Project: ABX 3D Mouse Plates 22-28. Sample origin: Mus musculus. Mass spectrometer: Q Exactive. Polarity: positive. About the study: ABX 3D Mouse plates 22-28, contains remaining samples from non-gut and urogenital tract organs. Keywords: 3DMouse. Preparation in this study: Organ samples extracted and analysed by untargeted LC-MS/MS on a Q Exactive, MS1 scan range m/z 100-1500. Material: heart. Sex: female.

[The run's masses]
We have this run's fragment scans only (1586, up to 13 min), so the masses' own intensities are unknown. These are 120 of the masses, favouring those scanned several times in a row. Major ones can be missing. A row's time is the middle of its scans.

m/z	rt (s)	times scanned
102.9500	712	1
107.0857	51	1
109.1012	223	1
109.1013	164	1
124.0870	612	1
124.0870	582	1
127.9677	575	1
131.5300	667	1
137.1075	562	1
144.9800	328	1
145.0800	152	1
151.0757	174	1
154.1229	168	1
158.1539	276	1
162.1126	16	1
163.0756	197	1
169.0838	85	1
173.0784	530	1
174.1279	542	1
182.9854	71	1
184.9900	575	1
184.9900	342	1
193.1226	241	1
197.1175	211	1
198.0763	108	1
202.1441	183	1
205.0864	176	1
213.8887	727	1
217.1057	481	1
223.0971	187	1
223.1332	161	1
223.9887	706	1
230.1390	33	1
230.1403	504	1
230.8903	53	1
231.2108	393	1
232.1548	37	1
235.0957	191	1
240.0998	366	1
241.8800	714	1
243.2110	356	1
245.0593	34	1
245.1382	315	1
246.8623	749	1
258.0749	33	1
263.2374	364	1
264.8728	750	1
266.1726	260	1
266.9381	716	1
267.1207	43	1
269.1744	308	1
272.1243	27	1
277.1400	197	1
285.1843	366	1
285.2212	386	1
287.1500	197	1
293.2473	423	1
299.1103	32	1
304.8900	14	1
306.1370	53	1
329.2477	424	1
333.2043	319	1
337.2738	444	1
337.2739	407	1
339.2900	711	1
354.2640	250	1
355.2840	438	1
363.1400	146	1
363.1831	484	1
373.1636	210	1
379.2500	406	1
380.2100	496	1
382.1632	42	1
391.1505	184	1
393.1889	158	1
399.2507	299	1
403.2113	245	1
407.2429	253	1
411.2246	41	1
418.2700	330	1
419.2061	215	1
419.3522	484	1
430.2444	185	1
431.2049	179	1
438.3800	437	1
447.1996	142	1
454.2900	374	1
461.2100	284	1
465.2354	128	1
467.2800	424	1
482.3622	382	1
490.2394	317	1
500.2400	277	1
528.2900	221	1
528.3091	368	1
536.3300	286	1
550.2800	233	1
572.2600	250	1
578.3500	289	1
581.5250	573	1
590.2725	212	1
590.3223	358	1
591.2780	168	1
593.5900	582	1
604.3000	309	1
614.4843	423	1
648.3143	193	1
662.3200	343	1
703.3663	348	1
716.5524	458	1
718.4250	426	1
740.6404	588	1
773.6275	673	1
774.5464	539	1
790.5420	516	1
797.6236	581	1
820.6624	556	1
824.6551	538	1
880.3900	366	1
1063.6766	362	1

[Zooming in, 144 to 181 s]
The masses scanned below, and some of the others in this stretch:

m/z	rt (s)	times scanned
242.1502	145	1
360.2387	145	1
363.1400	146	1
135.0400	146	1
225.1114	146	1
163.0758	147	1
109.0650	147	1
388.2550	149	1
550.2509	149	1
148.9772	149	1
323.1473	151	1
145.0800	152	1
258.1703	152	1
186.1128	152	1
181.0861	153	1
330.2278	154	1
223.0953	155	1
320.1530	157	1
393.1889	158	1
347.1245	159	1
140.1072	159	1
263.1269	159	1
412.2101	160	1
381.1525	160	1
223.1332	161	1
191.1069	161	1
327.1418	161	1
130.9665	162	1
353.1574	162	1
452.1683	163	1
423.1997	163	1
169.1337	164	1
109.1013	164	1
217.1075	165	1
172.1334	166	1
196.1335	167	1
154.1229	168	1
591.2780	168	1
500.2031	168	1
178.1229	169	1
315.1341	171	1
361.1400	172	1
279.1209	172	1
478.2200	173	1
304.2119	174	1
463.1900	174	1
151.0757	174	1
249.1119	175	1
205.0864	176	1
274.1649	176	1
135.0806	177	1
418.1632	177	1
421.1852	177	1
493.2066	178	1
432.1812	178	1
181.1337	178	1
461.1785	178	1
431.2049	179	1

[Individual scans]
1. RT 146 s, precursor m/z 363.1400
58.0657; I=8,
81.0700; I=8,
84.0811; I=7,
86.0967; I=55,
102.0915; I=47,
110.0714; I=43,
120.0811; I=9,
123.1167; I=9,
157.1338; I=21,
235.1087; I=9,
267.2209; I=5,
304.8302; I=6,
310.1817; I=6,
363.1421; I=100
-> Low-mass fragments fit 157.1338 C8H17N2O+, 123.1167 C9H15+, 120.0811 C8H10N+, 110.0714 C5H8N3+, 102.0915 C5H12NO+, 86.0967 C5H12N+, 84.0811 C5H10N+, 81.0700 C6H9+, 58.0657 C3H8N+. Commonly read as 120.0811 (phenylalanine immonium), 110.0714 (histidine immonium), 86.0967 (leucine or isoleucine immonium), though other structures fit. No confident formula. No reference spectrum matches.

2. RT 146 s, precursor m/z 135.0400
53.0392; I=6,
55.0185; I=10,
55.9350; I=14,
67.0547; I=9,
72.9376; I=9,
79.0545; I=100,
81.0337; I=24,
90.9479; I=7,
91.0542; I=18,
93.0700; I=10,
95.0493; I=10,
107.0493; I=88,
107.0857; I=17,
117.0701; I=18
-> Low-mass fragments fit 95.0493 C6H7O+, 81.0337 C5H5O+, 79.0545 C6H7+. No confident formula. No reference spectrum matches.

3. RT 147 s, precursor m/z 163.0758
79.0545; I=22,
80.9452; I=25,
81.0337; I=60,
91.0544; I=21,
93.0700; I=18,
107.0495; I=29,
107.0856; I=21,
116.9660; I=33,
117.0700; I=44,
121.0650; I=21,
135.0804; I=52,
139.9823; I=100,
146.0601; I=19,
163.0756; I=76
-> Composition C10H11O2+; not identified further. May be an in-source fragment. (p = 1.00).
Peaks:
  m/z 163.0756 C10H11O2+ (precursor)
  m/z 135.0804 C9H11O+
  m/z 121.0650 C8H9O+
  m/z 117.0700 C9H9+
  m/z 107.0856 C8H11+
  m/z 107.0495 C7H7O+
  m/z 93.0700 C7H9+
  m/z 91.0544 C7H7+
  m/z 81.0337 C5H5O+
  m/z 79.0545 C6H7+

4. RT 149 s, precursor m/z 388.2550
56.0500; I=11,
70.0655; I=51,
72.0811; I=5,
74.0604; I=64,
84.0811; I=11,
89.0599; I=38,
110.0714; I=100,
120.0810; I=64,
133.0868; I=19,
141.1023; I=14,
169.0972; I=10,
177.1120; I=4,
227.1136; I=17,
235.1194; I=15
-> Composition C16H38NO9+; not identified further. (p = 0.94). Class: Organooxygen compounds. A better scan would help confirm this.
Peaks:
  m/z 227.1136 C8H19O7+
  m/z 177.1120 C8H17O4+
  m/z 133.0868 C6H13O3+
  m/z 89.0599 C4H9O2+

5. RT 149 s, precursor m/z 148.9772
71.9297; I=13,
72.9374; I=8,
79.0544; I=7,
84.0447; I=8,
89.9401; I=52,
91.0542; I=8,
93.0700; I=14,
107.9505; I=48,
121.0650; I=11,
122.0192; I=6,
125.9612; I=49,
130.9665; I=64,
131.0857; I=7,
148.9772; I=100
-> Probably not a sample metabolite as such: iron adduct ion, FeC2H7NO3+. (p = 0.97)

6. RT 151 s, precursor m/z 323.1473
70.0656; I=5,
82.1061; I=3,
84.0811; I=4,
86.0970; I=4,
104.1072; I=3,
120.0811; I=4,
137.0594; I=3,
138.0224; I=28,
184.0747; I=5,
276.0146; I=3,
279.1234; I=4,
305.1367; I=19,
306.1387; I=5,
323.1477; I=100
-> Precursor loses H2O to 305.1367. Low-mass fragments fit 120.0811 C8H10N+, 104.1072 C5H14NO+, 86.0970 C5H12N+, 84.0811 C5H10N+, 70.0656 C4H8N+. Commonly read as 70.0656 (proline immonium), though other structures fit. No confident formula. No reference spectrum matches.

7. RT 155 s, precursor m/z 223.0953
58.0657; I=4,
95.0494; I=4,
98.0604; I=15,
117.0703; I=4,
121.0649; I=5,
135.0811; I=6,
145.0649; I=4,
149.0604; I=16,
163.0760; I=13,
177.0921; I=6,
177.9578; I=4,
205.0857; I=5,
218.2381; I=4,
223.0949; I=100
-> Precursor loses H2O to 205.0857. Low-mass fragments fit 135.0811 C9H11O+, 121.0649 C8H9O+, 117.0703 C9H9+, 98.0604 C5H8NO+, 95.0494 C6H7O+, 58.0657 C3H8N+. No confident formula. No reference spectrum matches.

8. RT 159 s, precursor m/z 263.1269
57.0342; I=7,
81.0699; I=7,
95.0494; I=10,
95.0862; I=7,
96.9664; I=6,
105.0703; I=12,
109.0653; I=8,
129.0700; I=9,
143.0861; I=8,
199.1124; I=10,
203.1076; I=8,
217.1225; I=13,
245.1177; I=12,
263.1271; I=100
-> Tentative composition C15H19O4+. (p = 0.87).
Peaks:
  m/z 263.1271 C15H19O4+ (precursor)
  m/z 245.1177 C15H17O3+
  m/z 217.1225 C14H17O2+
  m/z 203.1076 C13H15O2+
  m/z 199.1124 C14H15O+
  m/z 143.0861 C11H11+
  m/z 129.0700 C10H9+
  m/z 109.0653 C7H9O+
  m/z 105.0703 C8H9+
  m/z 95.0862 C7H11+
  m/z 95.0494 C6H7O+
  m/z 81.0699 C6H9+
  m/z 57.0342 C3H5O+

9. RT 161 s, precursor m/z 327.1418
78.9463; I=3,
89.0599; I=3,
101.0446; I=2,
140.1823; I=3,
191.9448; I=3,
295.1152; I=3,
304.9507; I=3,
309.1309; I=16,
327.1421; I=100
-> Tentative composition C14H24NaO7+. (p = 0.75).
Peaks:
  m/z 327.1421 C14H24NaO7+ (precursor)
  m/z 309.1309 C14H22NaO6+
  m/z 295.1152 C13H20NaO6+
  m/z 89.0599 C4H9O2+

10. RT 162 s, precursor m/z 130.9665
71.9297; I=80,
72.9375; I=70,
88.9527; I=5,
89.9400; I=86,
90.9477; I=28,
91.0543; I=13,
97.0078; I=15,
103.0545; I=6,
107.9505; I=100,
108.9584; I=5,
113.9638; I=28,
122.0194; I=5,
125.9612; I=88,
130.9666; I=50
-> Reads as inorganic or metal-containing ion. (p = 0.80)

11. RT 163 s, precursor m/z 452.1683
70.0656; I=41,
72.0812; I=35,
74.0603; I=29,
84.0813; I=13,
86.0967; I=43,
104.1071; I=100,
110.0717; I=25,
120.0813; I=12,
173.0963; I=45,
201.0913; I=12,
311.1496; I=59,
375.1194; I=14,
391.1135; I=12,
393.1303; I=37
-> Precursor loses C2H8NO4P to 311.1496. Low-mass fragments fit 120.0813 C8H10N+, 104.1071 C5H14NO+, 86.0967 C5H12N+, 84.0813 C5H10N+, 74.0603 C3H8NO+, 72.0812 C4H10N+, 70.0656 C4H8N+. Commonly read as 104.1071 (choline), 70.0656 (proline immonium), though other structures fit. No confident formula. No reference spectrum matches.

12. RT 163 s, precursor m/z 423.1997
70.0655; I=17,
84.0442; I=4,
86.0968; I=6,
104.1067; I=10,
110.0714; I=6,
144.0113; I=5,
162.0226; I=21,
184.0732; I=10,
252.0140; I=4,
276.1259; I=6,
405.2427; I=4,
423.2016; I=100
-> Low-mass fragments fit 110.0714 C5H8N3+, 104.1067 C5H14NO+, 86.0968 C5H12N+, 84.0442 C4H6NO+, 70.0655 C4H8N+. Commonly read as 110.0714 (histidine immonium), 104.1067 (choline), 84.0442 (glutamate or glutamine fragment), though other structures fit. No confident formula. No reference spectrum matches.

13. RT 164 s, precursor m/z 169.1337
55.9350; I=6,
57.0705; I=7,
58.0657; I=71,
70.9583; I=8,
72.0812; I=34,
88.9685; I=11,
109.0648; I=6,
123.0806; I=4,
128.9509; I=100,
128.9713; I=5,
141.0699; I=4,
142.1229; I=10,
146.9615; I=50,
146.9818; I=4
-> Tentative composition C9H17N2O+. Another ion of the same compound would help confirm this. Some main peaks are unassigned, so the spectrum may be mixed.

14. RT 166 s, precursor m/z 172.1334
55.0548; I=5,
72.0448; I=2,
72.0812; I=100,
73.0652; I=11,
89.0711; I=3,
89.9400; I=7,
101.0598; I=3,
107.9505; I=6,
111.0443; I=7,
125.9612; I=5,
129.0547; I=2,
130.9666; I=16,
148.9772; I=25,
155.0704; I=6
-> Tentative composition C9H18NO2+. (p = 0.87).
Peaks:
  m/z 73.0652 C4H9O+
  m/z 72.0812 C4H10N+
  m/z 55.0548 C4H7+

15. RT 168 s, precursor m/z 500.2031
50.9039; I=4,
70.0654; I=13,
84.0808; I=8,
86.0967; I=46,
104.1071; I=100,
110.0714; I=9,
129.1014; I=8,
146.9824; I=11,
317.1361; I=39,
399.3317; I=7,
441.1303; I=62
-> Precursor loses C3H9N to 441.1303. Low-mass fragments fit 110.0714 C5H8N3+, 104.1071 C5H14NO+, 86.0967 C5H12N+, 84.0808 C5H10N+, 70.0654 C4H8N+. Commonly read as 104.1071 (choline), 86.0967 (leucine or isoleucine immonium), though other structures fit. No confident formula. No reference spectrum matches.

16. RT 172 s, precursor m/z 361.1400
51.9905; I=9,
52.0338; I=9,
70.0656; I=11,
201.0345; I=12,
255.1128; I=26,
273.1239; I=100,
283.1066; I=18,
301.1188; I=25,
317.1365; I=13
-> Composition C18H21N2O6+; not identified further. A better scan would help confirm this. (p = 0.94).
Peaks:
  m/z 301.1188 C16H17N2O4+
  m/z 283.1066 C13H17NO6+•
  m/z 273.1239 C15H17N2O3+
  m/z 255.1128 C15H15N2O2+
  m/z 70.0656 C4H8N+

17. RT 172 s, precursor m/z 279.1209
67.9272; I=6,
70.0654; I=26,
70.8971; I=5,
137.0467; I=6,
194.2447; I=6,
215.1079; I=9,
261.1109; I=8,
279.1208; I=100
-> Precursor loses H2O to 261.1109. Low-mass fragments fit 70.0654 C4H8N+. Commonly read as 70.0654 (proline immonium), though other structures fit. No confident formula. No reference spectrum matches.

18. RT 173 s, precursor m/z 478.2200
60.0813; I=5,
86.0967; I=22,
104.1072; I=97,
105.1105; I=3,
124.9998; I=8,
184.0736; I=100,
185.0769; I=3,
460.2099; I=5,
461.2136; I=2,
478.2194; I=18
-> Formula candidates: C21H37NO9P+, score 0.69; C26H33NNaO6+, score 0.30. Top candidate: [M+H]+ of C21H36NO9P. Assuming C21H37NO9P+: assigned product ions: 460.2099 C21H35NO8P+, 184.0736 C5H15NO4P+, 124.9998 C2H6O4P+, 104.1072 C5H14NO+, 86.0967 C5H12N+, 60.0813 C3H10N+. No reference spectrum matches.

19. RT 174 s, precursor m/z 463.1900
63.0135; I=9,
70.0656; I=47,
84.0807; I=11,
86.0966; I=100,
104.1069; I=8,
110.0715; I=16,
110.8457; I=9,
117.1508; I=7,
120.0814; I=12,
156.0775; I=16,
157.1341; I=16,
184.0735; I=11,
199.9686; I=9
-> Low-mass fragments fit 157.1341 C8H17N2O+, 120.0814 C8H10N+, 110.0715 C5H8N3+, 104.1069 C5H14NO+, 86.0966 C5H12N+, 84.0807 C5H10N+, 70.0656 C4H8N+. Commonly read as 110.0715 (histidine immonium), 70.0656 (proline immonium), though other structures fit. No confident formula. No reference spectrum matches.

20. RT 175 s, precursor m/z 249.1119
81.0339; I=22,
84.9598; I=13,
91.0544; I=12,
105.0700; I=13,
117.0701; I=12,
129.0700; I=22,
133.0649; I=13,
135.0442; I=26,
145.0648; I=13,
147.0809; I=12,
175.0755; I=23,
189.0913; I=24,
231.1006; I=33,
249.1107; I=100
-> Precursor loses H2O to 231.1006, C2H4O2 to 189.0913, C5H8O4 to 117.0701. Low-mass fragments fit 129.0700 C10H9+, 117.0701 C9H9+, 105.0700 C8H9+, 91.0544 C7H7+, 81.0339 C5H5O+. Commonly read as 91.0544 (benzyl or tropylium), though other structures fit. No confident formula. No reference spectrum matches.

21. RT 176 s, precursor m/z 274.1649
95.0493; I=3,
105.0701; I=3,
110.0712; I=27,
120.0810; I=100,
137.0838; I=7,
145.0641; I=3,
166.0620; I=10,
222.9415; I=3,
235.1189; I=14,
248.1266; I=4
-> Low-mass fragments fit 110.0712 C5H8N3+. Commonly read as 110.0712 (histidine immonium), though other structures fit. Formula candidates: C13H24NO5+, score 0.16. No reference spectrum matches.

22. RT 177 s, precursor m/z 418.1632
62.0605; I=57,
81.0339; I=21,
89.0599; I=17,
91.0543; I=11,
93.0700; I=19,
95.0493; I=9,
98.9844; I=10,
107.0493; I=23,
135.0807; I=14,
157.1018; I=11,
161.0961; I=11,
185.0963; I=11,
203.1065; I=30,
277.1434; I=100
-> Precursor loses C2H8NO4P to 277.1434. Low-mass fragments fit 157.1018 C12H13+, 135.0807 C9H11O+, 107.0493 C7H7O+, 95.0493 C6H7O+, 93.0700 C7H9+, 91.0543 C7H7+, 89.0599 C4H9O2+, 81.0339 C5H5O+, 62.0605 C2H8NO+. Commonly read as 89.0599 (polyethylene glycol unit), though other structures fit. Formula candidates: C18H29NO8P+, score 0.18; C19H29ClNO7+, score 0.12. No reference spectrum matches.

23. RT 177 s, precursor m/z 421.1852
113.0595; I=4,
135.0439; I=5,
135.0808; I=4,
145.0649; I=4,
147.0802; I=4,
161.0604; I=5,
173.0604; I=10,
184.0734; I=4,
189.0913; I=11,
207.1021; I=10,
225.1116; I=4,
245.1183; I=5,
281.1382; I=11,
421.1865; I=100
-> Low-mass fragments fit 135.0808 C9H11O+. No confident formula. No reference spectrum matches.

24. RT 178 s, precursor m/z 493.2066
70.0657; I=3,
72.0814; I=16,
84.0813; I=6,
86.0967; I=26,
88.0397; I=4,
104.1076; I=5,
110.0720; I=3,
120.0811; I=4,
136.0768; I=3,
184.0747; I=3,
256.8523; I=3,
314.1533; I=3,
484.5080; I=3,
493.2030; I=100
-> Low-mass fragments fit 120.0811 C8H10N+, 104.1076 C5H14NO+, 88.0397 C3H6NO2+, 86.0967 C5H12N+, 84.0813 C5H10N+, 72.0814 C4H10N+, 70.0657 C4H8N+. Commonly read as 104.1076 (choline), 84.0813 (lysine or pipecolate immonium), though other structures fit. No confident formula. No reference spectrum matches.

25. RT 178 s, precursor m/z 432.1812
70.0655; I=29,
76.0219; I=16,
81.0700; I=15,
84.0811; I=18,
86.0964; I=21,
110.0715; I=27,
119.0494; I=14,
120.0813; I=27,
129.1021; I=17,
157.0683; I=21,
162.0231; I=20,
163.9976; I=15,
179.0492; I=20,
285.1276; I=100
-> Ion C18H30N3O7S+, likely [M+H]+ of C18H29N3O7S; structure open. (p = 0.74). Class: Carboxylic acids and derivatives. A better scan would help confirm this.
Peaks:
  m/z 285.1276 C13H21N2O3S+
  m/z 162.0231 C5H8NO3S+
  m/z 157.0683 C8H13OS+
  m/z 129.1021 C6H13N2O+
  m/z 120.0813 C8H10N+
  m/z 119.0494 C8H7O+
  m/z 110.0715 C5H8N3+
  m/z 86.0964 C5H12N+
  m/z 84.0811 C5H10N+
  m/z 81.0700 C6H9+
  m/z 76.0219 C2H6NS+
  m/z 70.0655 C4H8N+

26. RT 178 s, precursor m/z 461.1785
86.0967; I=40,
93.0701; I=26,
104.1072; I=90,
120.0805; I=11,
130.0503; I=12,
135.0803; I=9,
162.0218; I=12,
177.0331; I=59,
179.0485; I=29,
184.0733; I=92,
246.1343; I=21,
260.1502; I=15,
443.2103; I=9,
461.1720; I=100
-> Low-mass fragments fit 130.0503 C5H8NO3+, 120.0805 C8H10N+, 104.1072 C5H14NO+, 93.0701 C7H9+, 86.0967 C5H12N+. Commonly read as 104.1072 (choline), though other structures fit. No confident formula. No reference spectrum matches.

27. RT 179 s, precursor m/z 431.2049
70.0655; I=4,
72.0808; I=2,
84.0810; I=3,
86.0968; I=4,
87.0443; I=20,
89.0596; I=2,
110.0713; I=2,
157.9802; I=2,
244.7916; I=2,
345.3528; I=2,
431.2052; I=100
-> Low-mass fragments fit 110.0713 C5H8N3+, 89.0596 C4H9O2+, 87.0443 C4H7O2+, 86.0968 C5H12N+, 84.0810 C5H10N+, 72.0808 C4H10N+, 70.0655 C4H8N+. Commonly read as 86.0968 (leucine or isoleucine immonium), 70.0655 (proline immonium), though other structures fit. No confident formula. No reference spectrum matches.

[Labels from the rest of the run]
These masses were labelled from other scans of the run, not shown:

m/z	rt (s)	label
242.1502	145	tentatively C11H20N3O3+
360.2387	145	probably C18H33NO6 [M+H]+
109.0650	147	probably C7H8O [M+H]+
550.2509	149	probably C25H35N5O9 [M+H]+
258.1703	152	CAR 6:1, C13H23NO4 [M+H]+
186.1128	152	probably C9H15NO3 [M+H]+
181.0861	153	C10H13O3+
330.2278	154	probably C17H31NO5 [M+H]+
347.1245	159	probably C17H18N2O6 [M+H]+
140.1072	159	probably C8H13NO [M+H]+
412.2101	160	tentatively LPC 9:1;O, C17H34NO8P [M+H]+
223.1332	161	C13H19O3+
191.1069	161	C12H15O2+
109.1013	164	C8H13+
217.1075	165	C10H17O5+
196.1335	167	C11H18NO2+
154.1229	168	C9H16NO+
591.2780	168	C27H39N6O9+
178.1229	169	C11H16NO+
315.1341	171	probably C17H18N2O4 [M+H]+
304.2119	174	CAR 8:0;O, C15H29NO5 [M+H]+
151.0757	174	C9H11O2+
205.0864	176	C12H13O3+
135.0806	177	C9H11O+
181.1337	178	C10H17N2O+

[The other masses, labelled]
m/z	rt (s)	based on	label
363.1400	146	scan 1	unknown
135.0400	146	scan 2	unknown
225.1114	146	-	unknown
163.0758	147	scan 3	C10H11O2+
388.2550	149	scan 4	probably C16H38NO9+
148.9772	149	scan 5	probably an iron adduct ion
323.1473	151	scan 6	unknown
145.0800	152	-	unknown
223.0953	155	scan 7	unknown
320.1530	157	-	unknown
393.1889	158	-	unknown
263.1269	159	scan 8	tentatively C15H19O4+
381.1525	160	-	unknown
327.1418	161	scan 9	tentatively C14H24NaO7+
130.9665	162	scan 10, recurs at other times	probably an inorganic or metal-containing ion (perhaps background, or a peak's tail)
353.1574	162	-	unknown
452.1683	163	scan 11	unknown
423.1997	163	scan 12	unknown
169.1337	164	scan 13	tentatively C9H17N2O+ (the spectrum may be mixed)
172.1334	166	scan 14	tentatively C9H18NO2+
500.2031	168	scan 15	unknown
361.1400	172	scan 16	probably C18H21N2O6+
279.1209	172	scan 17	unknown
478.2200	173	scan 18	unknown
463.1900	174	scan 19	unknown
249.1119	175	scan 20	unknown
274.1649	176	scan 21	unknown
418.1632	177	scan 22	unknown
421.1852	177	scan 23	unknown
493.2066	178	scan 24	unknown
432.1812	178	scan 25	probably C18H29N3O7S [M+H]+
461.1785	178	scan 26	unknown
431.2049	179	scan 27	unknown